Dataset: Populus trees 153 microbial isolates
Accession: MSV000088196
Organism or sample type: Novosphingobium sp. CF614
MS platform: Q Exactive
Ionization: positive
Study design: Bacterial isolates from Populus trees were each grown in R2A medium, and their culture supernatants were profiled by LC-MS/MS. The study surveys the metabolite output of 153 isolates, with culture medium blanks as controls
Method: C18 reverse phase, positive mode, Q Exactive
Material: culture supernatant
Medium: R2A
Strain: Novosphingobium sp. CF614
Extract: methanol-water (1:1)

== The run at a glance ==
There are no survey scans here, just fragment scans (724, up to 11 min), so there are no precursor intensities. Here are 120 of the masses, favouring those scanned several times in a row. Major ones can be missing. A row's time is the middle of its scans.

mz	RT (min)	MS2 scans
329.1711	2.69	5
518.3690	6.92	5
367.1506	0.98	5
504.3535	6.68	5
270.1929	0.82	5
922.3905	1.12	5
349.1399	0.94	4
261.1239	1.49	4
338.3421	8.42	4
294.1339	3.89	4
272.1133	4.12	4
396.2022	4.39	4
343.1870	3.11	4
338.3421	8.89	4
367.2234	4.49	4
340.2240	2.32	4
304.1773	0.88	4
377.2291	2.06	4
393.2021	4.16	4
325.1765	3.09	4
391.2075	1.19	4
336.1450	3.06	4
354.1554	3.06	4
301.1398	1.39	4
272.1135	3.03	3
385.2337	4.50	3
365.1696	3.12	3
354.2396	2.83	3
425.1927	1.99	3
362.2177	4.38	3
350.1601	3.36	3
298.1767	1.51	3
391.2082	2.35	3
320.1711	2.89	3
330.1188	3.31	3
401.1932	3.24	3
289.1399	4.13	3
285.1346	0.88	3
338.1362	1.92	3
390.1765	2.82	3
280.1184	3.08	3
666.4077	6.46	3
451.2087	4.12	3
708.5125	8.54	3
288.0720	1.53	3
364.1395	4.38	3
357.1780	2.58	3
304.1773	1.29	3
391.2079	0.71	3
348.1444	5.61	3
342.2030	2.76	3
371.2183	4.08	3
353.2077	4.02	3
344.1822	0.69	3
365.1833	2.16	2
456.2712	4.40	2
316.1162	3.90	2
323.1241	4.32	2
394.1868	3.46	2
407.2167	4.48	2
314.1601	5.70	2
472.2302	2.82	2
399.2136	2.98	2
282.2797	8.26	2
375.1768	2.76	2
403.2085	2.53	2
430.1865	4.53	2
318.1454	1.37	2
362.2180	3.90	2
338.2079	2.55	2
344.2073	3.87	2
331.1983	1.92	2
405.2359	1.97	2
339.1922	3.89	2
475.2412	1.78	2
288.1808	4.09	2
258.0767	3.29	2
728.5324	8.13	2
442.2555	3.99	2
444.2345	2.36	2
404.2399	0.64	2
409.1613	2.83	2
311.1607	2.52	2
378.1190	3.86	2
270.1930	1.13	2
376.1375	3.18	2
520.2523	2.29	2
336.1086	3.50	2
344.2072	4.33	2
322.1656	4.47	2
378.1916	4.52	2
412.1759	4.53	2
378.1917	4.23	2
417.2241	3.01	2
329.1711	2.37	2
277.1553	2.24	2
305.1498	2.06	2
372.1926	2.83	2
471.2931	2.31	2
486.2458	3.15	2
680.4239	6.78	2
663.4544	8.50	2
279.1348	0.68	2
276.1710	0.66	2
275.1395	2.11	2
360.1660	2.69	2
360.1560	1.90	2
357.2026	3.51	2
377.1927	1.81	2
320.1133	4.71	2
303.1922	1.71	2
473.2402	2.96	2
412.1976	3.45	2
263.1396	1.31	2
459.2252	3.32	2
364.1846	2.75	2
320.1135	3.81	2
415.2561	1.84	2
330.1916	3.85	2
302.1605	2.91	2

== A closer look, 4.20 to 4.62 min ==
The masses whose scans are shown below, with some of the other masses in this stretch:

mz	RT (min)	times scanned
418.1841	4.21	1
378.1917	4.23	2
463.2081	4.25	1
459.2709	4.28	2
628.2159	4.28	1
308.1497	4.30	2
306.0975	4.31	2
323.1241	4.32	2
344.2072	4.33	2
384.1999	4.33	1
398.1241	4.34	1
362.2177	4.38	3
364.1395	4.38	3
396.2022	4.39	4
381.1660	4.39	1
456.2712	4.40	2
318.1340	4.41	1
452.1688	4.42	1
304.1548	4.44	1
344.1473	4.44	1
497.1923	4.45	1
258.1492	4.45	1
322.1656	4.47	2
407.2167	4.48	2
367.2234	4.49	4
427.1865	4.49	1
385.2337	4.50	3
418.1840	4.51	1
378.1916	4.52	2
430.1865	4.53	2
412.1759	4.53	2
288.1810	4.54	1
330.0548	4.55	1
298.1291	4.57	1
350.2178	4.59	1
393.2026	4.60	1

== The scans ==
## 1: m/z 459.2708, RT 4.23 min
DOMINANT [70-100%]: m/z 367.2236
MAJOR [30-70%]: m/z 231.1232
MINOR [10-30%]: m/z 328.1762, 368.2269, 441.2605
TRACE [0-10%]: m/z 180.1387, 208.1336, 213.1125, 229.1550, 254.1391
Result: Precursor loses H2O to 441.2605. Candidate ion formulas, none certain: C22H39N2O8+, score 0.77. Top candidate: [M+H]+ of C22H38N2O8. Assuming C22H39N2O8+: fragment formulas: 441.2605 C22H37N2O7+, 367.2236 C19H31N2O5+, 328.1762 C16H26NO6+, 254.1391 C13H20NO4+, 231.1232 C11H19O5+, 213.1125 C11H17O4+, 208.1336 C12H18NO2+, 180.1387 C11H18NO+. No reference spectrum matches.

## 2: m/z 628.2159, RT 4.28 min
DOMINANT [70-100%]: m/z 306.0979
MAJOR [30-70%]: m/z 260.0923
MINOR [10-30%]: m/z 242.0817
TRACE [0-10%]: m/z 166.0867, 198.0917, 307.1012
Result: Ion formula probably C30H34N3O12+. This ion alone may not settle the call. Confidence 0.62.
Annotated peaks: 198.0917 = C13H12NO+ | 242.0817 = C14H12NO3+ | 260.0923 = C14H14NO4+ | 306.0979 = C15H16NO6+

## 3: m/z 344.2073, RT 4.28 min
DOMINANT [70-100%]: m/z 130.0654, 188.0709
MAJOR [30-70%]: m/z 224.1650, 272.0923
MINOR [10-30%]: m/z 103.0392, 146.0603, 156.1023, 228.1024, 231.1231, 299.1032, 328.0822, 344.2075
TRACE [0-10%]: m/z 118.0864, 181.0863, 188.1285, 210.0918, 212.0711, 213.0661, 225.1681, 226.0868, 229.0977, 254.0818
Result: Ion formula C17H30NO6+; adduct and structure open. This scan alone may not settle the call. Confidence 0.94.
Annotated peaks: 103.0392 = C4H7O3+ | 130.0654 = C9H8N+ | 146.0603 = C9H8NO+ | 156.1023 = C8H14NO2+ | 181.0863 = C10H13O3+ | 188.0709 = C11H10NO2+ | 188.1285 = C9H18NO3+ | 224.1650 = C13H22NO2+ | 228.1024 = C14H14NO2+ | 231.1231 = C11H19O5+ | 344.2075 = C17H30NO6+ (precursor)

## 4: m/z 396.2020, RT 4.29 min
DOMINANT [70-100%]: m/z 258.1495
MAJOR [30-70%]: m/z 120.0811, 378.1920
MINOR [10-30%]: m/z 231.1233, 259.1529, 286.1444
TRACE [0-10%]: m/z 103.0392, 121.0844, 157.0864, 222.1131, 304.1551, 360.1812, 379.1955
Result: Ion C20H30NO7+, likely [M+H]+ of C20H29NO7; structure open. Confidence 1.00. Likely class: Carboxylic acids and derivatives.
Annotated peaks: 103.0392 = C4H7O3+ | 120.0811 = C8H10N+ | 157.0864 = C8H13O3+ | 222.1131 = C12H16NO3+ | 231.1233 = C11H19O5+ | 258.1495 = C16H20NO2+ | 286.1444 = C17H20NO3+ | 304.1551 = C17H22NO4+ | 360.1812 = C20H26NO5+ | 378.1920 = C20H28NO6+

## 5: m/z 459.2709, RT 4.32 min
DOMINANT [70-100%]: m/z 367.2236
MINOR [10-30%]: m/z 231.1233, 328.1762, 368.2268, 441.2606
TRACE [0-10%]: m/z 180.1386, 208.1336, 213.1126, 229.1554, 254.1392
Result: Precursor loses H2O to 441.2606. Candidate ion formulas, none certain: C22H39N2O8+, score 0.74. Top candidate: [M+H]+ of C22H38N2O8. Assuming C22H39N2O8+: assigned ions: 441.2606 C22H37N2O7+, 367.2236 C19H31N2O5+, 328.1762 C16H26NO6+, 254.1392 C13H20NO4+, 231.1233 C11H19O5+, 213.1126 C11H17O4+, 208.1336 C12H18NO2+, 180.1386 C11H18NO+. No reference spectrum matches.

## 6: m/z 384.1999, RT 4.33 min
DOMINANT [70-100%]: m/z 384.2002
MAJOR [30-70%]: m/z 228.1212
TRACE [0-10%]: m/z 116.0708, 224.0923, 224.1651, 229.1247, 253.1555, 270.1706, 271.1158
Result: Ion C17H31NNaO7+, likely [M+Na]+ of C17H31NO7; structure open. This ion alone may not settle the call. Confidence 0.83.
Annotated peaks: 116.0708 = C5H10NO2+ | 228.1212 = C9H19NNaO4+ | 270.1706 = C14H24NO4+ | 271.1158 = C11H20NaO6+ | 384.2002 = C17H31NNaO7+ (precursor)

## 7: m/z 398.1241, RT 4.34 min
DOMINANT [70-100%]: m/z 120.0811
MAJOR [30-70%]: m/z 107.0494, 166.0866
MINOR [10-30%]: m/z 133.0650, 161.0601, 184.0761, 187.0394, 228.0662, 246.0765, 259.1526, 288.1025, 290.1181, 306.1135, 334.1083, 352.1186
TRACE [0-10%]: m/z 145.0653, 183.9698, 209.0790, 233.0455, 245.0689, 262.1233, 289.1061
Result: Ion C21H20NO7+, likely [M+H]+ of C21H19NO7; structure open. Confidence 0.78. Likely class: Carboxylic acids and derivatives.
Annotated peaks: 107.0494 = C7H7O+ | 120.0811 = C8H10N+ | 133.0650 = C9H9O+ | 145.0653 = C10H9O+ | 161.0601 = C10H9O2+ | 166.0866 = C9H12NO2+ | 184.0761 = C12H10NO+ | 187.0394 = C11H7O3+ | 228.0662 = C13H10NO3+ | 233.0455 = C12H9O5+ | 246.0765 = C13H12NO4+ | 262.1233 = C18H16NO+ | 288.1025 = C19H14NO2+ | 290.1181 = C19H16NO2+ | 306.1135 = C19H16NO3+ | 334.1083 = C20H16NO4+ | 352.1186 = C20H18NO5+

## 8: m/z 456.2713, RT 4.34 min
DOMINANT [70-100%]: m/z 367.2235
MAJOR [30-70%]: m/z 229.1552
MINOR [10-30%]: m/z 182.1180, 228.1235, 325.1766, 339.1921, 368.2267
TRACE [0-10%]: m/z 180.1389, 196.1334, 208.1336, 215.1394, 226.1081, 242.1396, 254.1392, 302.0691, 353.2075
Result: Ion formula probably C22H38N3O7+. Confidence 0.52.
Annotated peaks: 180.1389 = C11H18NO+ | 182.1180 = C10H16NO2+ | 208.1336 = C12H18NO2+ | 215.1394 = C10H19N2O3+ | 228.1235 = C11H18NO4+ | 229.1552 = C11H21N2O3+ | 242.1396 = C12H20NO4+ | 254.1392 = C13H20NO4+ | 325.1766 = C16H25N2O5+ | 339.1921 = C17H27N2O5+ | 353.2075 = C18H29N2O5+ | 367.2235 = C19H31N2O5+

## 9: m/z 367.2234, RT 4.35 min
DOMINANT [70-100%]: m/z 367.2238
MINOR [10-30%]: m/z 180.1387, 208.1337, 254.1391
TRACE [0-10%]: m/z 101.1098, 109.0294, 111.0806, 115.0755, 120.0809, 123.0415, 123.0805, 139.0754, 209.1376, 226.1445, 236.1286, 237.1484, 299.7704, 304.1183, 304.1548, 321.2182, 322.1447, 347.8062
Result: Ion formula probably C19H31N2O5+. Confidence 0.58.
Annotated peaks: 109.0294 = C6H5O2+ | 111.0806 = C7H11O+ | 115.0755 = C6H11O2+ | 120.0809 = C8H10N+ | 123.0805 = C8H11O+ | 139.0754 = C8H11O2+ | 180.1387 = C11H18NO+ | 208.1337 = C12H18NO2+ | 226.1445 = C12H20NO3+ | 236.1286 = C13H18NO3+ | 237.1484 = C14H21O3+ | 254.1391 = C13H20NO4+ | 304.1548 = C17H22NO4+ | 321.2182 = C18H29N2O3+ | 367.2238 = C19H31N2O5+ (precursor)

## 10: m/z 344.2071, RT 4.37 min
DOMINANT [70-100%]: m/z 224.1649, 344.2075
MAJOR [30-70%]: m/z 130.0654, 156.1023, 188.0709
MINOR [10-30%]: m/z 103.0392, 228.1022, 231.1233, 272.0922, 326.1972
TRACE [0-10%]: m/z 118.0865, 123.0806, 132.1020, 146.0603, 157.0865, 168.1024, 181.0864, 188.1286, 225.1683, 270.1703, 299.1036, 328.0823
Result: Ion formula C17H30NO6+; adduct and structure open. Confidence 0.99.
Annotated peaks: 103.0392 = C4H7O3+ | 130.0654 = C9H8N+ | 146.0603 = C9H8NO+ | 156.1023 = C8H14NO2+ | 157.0865 = C8H13O3+ | 181.0864 = C10H13O3+ | 188.0709 = C11H10NO2+ | 188.1286 = C9H18NO3+ | 224.1649 = C13H22NO2+ | 228.1022 = C14H14NO2+ | 231.1233 = C11H19O5+ | 326.1972 = C17H28NO5+ | 344.2075 = C17H30NO6+ (precursor)

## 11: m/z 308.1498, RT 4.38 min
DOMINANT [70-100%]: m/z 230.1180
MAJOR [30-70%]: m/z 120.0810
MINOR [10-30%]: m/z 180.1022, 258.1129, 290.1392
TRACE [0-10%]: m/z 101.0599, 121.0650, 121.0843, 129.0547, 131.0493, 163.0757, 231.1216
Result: Ion C16H22NO5+, likely [M+H]+ of C16H21NO5; structure open. Confidence 0.99. Likely class: Carboxylic acids and derivatives.
Annotated peaks: 120.0810 = C8H10N+ | 121.0650 = C8H9O+ | 129.0547 = C6H9O3+ | 131.0493 = C9H7O+ | 163.0757 = C10H11O2+ | 180.1022 = C10H14NO2+ | 230.1180 = C14H16NO2+ | 258.1129 = C15H16NO3+ | 290.1392 = C16H20NO4+

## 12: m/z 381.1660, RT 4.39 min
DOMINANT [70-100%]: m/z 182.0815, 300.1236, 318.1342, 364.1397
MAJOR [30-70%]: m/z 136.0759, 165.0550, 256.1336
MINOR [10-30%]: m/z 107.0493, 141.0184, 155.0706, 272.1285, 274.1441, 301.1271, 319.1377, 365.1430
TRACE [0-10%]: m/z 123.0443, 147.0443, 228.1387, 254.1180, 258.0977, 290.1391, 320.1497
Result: Ion formula C18H25N2O7+; adduct and structure open. Confidence 1.00.
Annotated peaks: 107.0493 = C7H7O+ | 123.0443 = C7H7O2+ | 136.0759 = C8H10NO+ | 141.0184 = C6H5O4+ | 147.0443 = C9H7O2+ | 155.0706 = C8H11O3+ | 165.0550 = C9H9O3+ | 182.0815 = C9H12NO3+ | 228.1387 = C15H18NO+ | 254.1180 = C16H16NO2+ | 256.1336 = C16H18NO2+ | 258.0977 = C11H16NO6+ | 272.1285 = C16H18NO3+ | 274.1441 = C16H20NO3+ | 290.1391 = C16H20NO4+ | 300.1236 = C17H18NO4+ | 318.1342 = C17H20NO5+ | 320.1497 = C17H22NO5+ | 364.1397 = C18H22NO7+

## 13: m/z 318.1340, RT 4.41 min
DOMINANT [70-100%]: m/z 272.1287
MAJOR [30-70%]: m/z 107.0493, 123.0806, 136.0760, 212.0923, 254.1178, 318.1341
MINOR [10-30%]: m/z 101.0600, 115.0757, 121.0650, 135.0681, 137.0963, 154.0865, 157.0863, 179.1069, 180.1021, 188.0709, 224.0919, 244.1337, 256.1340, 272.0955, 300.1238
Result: Ion formula C17H20NO5+; adduct and structure open. Confidence 0.99.
Annotated peaks: 101.0600 = C5H9O2+ | 107.0493 = C7H7O+ | 115.0757 = C6H11O2+ | 121.0650 = C8H9O+ | 123.0806 = C8H11O+ | 135.0681 = C8H9NO+• | 136.0760 = C8H10NO+ | 137.0963 = C9H13O+ | 154.0865 = C8H12NO2+ | 157.0863 = C8H13O3+ | 179.1069 = C11H15O2+ | 180.1021 = C10H14NO2+ | 188.0709 = C11H10NO2+ | 212.0923 = C10H14NO4+ | 224.0919 = C11H14NO4+ | 244.1337 = C15H18NO2+ | 254.1178 = C16H16NO2+ | 256.1340 = C16H18NO2+ | 272.1287 = C16H18NO3+ | 300.1238 = C17H18NO4+ | 318.1341 = C17H20NO5+ (precursor)

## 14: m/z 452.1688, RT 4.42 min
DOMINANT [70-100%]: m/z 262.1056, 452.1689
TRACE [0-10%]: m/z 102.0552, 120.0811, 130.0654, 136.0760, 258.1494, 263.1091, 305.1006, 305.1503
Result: Ion C23H27NNaO7+, likely [M+Na]+ of C23H27NO7; structure open. Confidence 0.93. Likely class: Carboxylic acids and derivatives. This ion alone may not settle the call.
Annotated peaks: 102.0552 = C4H8NO2+ | 120.0811 = C8H10N+ | 136.0760 = C8H10NO+ | 262.1056 = C12H17NNaO4+ | 452.1689 = C23H27NNaO7+ (precursor)

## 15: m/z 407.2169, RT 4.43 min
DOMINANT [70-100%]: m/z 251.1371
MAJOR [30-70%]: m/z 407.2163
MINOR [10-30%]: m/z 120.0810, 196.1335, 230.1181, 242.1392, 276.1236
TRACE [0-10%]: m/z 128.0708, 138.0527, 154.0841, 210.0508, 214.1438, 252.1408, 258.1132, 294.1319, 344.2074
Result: Fragments with one fitting formula: 120.0810 C8H10N+. Candidate ion formulas, none certain: C21H31N2O6+, score 0.09. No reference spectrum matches.

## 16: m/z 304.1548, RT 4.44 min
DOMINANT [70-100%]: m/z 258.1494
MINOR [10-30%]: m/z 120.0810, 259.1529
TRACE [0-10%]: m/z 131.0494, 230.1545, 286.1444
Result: Ion formula C17H22NO4+; adduct and structure open. Confidence 1.00. Likely class: Carboxylic acids and derivatives.
Annotated peaks: 120.0810 = C8H10N+ | 230.1545 = C15H20NO+ | 258.1494 = C16H20NO2+ | 286.1444 = C17H20NO3+

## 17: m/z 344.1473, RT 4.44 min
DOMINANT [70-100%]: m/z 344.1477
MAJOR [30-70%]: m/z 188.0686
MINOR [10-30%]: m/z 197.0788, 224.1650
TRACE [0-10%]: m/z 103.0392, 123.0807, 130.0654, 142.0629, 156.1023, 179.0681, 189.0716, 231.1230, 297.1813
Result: Ion C17H23NNaO5+, likely [M+Na]+ of C17H23NO5; structure open. Confidence 0.92. Likely class: Carboxylic acids and derivatives. This ion alone may not settle the call.
Annotated peaks: 103.0392 = C4H7O3+ | 123.0807 = C8H11O+ | 130.0654 = C9H8N+ | 142.0629 = C8H9NNa+ | 156.1023 = C8H14NO2+ | 188.0686 = C9H11NNaO2+ | 197.0788 = C8H14NaO4+ | 224.1650 = C13H22NO2+ | 231.1230 = C11H19O5+ | 344.1477 = C17H23NNaO5+ (precursor)

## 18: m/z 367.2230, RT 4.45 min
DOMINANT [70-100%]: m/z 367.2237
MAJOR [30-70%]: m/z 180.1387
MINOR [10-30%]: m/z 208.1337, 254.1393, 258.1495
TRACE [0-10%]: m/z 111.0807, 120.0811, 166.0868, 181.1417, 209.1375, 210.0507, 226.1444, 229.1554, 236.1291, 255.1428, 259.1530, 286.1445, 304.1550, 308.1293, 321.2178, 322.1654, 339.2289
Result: Ion formula probably C19H31N2O5+. Confidence 0.58.
Annotated peaks: 111.0807 = C7H11O+ | 120.0811 = C8H10N+ | 166.0868 = C9H12NO2+ | 180.1387 = C11H18NO+ | 208.1337 = C12H18NO2+ | 226.1444 = C12H20NO3+ | 229.1554 = C11H21N2O3+ | 236.1291 = C13H18NO3+ | 254.1393 = C13H20NO4+ | 258.1495 = C16H20NO2+ | 286.1445 = C17H20NO3+ | 304.1550 = C17H22NO4+ | 321.2178 = C18H29N2O3+ | 322.1654 = C17H24NO5+ | 339.2289 = C18H31N2O4+ | 367.2237 = C19H31N2O5+ (precursor)

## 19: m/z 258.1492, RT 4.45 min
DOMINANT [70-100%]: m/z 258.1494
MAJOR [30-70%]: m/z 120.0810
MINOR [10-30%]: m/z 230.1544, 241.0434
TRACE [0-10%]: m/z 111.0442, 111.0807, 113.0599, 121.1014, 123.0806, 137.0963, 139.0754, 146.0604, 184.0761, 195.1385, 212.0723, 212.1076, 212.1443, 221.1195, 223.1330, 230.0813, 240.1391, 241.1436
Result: Ion formula C16H20NO2+; adduct and structure open. Confidence 0.99.
Annotated peaks: 111.0442 = C6H7O2+ | 111.0807 = C7H11O+ | 113.0599 = C6H9O2+ | 120.0810 = C8H10N+ | 121.1014 = C9H13+ | 123.0806 = C8H11O+ | 137.0963 = C9H13O+ | 139.0754 = C8H11O2+ | 146.0604 = C9H8NO+ | 184.0761 = C12H10NO+ | 212.1076 = C14H14NO+ | 212.1443 = C15H18N+ | 230.1544 = C15H20NO+ | 240.1391 = C16H18NO+ | 258.1494 = C16H20NO2+ (precursor)

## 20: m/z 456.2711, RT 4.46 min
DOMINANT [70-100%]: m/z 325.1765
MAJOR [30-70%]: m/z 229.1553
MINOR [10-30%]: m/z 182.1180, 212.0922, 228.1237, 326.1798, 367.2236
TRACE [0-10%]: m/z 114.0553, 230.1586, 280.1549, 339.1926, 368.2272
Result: Ion C22H38N3O7+, likely [M+H]+ of C22H37N3O7; structure open. Confidence 0.86. Likely class: Carboxylic acids and derivatives.
Annotated peaks: 182.1180 = C10H16NO2+ | 212.0922 = C10H14NO4+ | 228.1237 = C11H18NO4+ | 229.1553 = C11H21N2O3+ | 325.1765 = C16H25N2O5+ | 339.1926 = C17H27N2O5+ | 367.2236 = C19H31N2O5+

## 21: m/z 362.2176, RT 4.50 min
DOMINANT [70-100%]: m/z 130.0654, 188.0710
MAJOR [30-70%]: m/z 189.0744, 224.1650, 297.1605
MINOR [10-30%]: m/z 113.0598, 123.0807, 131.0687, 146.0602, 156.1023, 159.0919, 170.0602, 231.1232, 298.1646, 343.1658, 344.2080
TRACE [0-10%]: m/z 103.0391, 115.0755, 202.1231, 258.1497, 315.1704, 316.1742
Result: Comes out with scan 6, and together they fit one molecule, C17H31NO7, as [M+Na]+ there and [M+H]+ here. So this ion is probably C17H32NO7+.
Annotated peaks: 103.0391 = C4H7O3+ | 113.0598 = C6H9O2+ | 115.0755 = C6H11O2+ | 123.0807 = C8H11O+ | 130.0654 = C9H8N+ | 146.0602 = C9H8NO+ | 156.1023 = C8H14NO2+ | 170.0602 = C11H8NO+ | 188.0710 = C11H10NO2+ | 224.1650 = C13H22NO2+ | 231.1232 = C11H19O5+ | 258.1497 = C16H20NO2+ | 344.2080 = C17H30NO6+

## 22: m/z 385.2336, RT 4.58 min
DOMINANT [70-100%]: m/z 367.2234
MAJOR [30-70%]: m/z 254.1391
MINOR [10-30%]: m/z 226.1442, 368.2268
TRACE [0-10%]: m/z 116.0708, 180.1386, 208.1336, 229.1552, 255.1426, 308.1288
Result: Ion C19H33N2O6+, likely [M+H]+ of C19H32N2O6; structure open. Confidence 0.99. Likely class: Carboxylic acids and derivatives.
Annotated peaks: 116.0708 = C5H10NO2+ | 180.1386 = C11H18NO+ | 208.1336 = C12H18NO2+ | 226.1442 = C12H20NO3+ | 229.1552 = C11H21N2O3+ | 254.1391 = C13H20NO4+ | 367.2234 = C19H31N2O5+

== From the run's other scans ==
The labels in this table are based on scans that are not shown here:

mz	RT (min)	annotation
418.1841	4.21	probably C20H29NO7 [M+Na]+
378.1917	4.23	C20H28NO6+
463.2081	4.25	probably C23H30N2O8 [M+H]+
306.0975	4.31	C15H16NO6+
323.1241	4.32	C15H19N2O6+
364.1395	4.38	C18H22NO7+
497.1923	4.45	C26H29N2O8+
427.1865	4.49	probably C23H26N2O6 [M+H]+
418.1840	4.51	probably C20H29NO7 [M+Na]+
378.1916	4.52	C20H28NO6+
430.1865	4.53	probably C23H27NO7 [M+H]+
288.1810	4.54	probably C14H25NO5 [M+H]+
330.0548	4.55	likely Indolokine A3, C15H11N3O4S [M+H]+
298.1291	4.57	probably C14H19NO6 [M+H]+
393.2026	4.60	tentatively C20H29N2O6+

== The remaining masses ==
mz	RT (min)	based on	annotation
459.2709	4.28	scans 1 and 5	unknown
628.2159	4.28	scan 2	tentatively C30H34N3O12+
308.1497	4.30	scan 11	probably C16H21NO5 [M+H]+
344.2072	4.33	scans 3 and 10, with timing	probably [M+H-H2O]+ of the molecule that gives 362.2177 (C17H31NO7)
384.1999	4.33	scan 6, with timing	probably [M+Na]+ of the molecule that gives 362.2177 (C17H31NO7)
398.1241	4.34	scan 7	probably C21H19NO7 [M+H]+
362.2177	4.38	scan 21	probably C17H31NO7 [M+H]+
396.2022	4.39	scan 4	probably C20H29NO7 [M+H]+
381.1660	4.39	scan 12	C18H25N2O7+
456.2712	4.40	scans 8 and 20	probably C22H37N3O7 [M+H]+
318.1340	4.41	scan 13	C17H20NO5+
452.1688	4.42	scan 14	probably C23H27NO7 [M+Na]+
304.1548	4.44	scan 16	C17H22NO4+
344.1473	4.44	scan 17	probably C17H23NO5 [M+Na]+
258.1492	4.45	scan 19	C16H20NO2+
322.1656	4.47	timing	probably [M+H]+ of the molecule that gives 344.1473 (C17H23NO5)
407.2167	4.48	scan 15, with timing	probably [M+Na]+ of the molecule that gives 385.2337 (C19H32N2O6)
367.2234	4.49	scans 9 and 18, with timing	probably [M+H-H2O]+ of the molecule that gives 385.2337 (C19H32N2O6)
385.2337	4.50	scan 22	probably C19H32N2O6 [M+H]+
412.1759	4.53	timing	probably [M+H-H2O]+ of the molecule that gives 430.1865 (C23H27NO7)
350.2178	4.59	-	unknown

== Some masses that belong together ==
- At 4.38 min, 3 masses probably come from one molecule, C17H31NO7: 362.2177 [M+H]+, 384.1999 [M+Na]+ and 344.2072 [M+H-H2O]+.
- At 4.44 min, 2 masses probably come from one molecule, C17H23NO5: 344.1473 [M+Na]+ and 322.1656 [M+H]+.
- At 4.50 min, 3 masses probably come from one molecule, C19H32N2O6: 385.2337 [M+H]+, 407.2167 [M+Na]+ and 367.2234 [M+H-H2O]+.
- At 4.53 min, 2 masses probably come from one molecule, C23H27NO7: 430.1865 [M+H]+ and 412.1759 [M+H-H2O]+.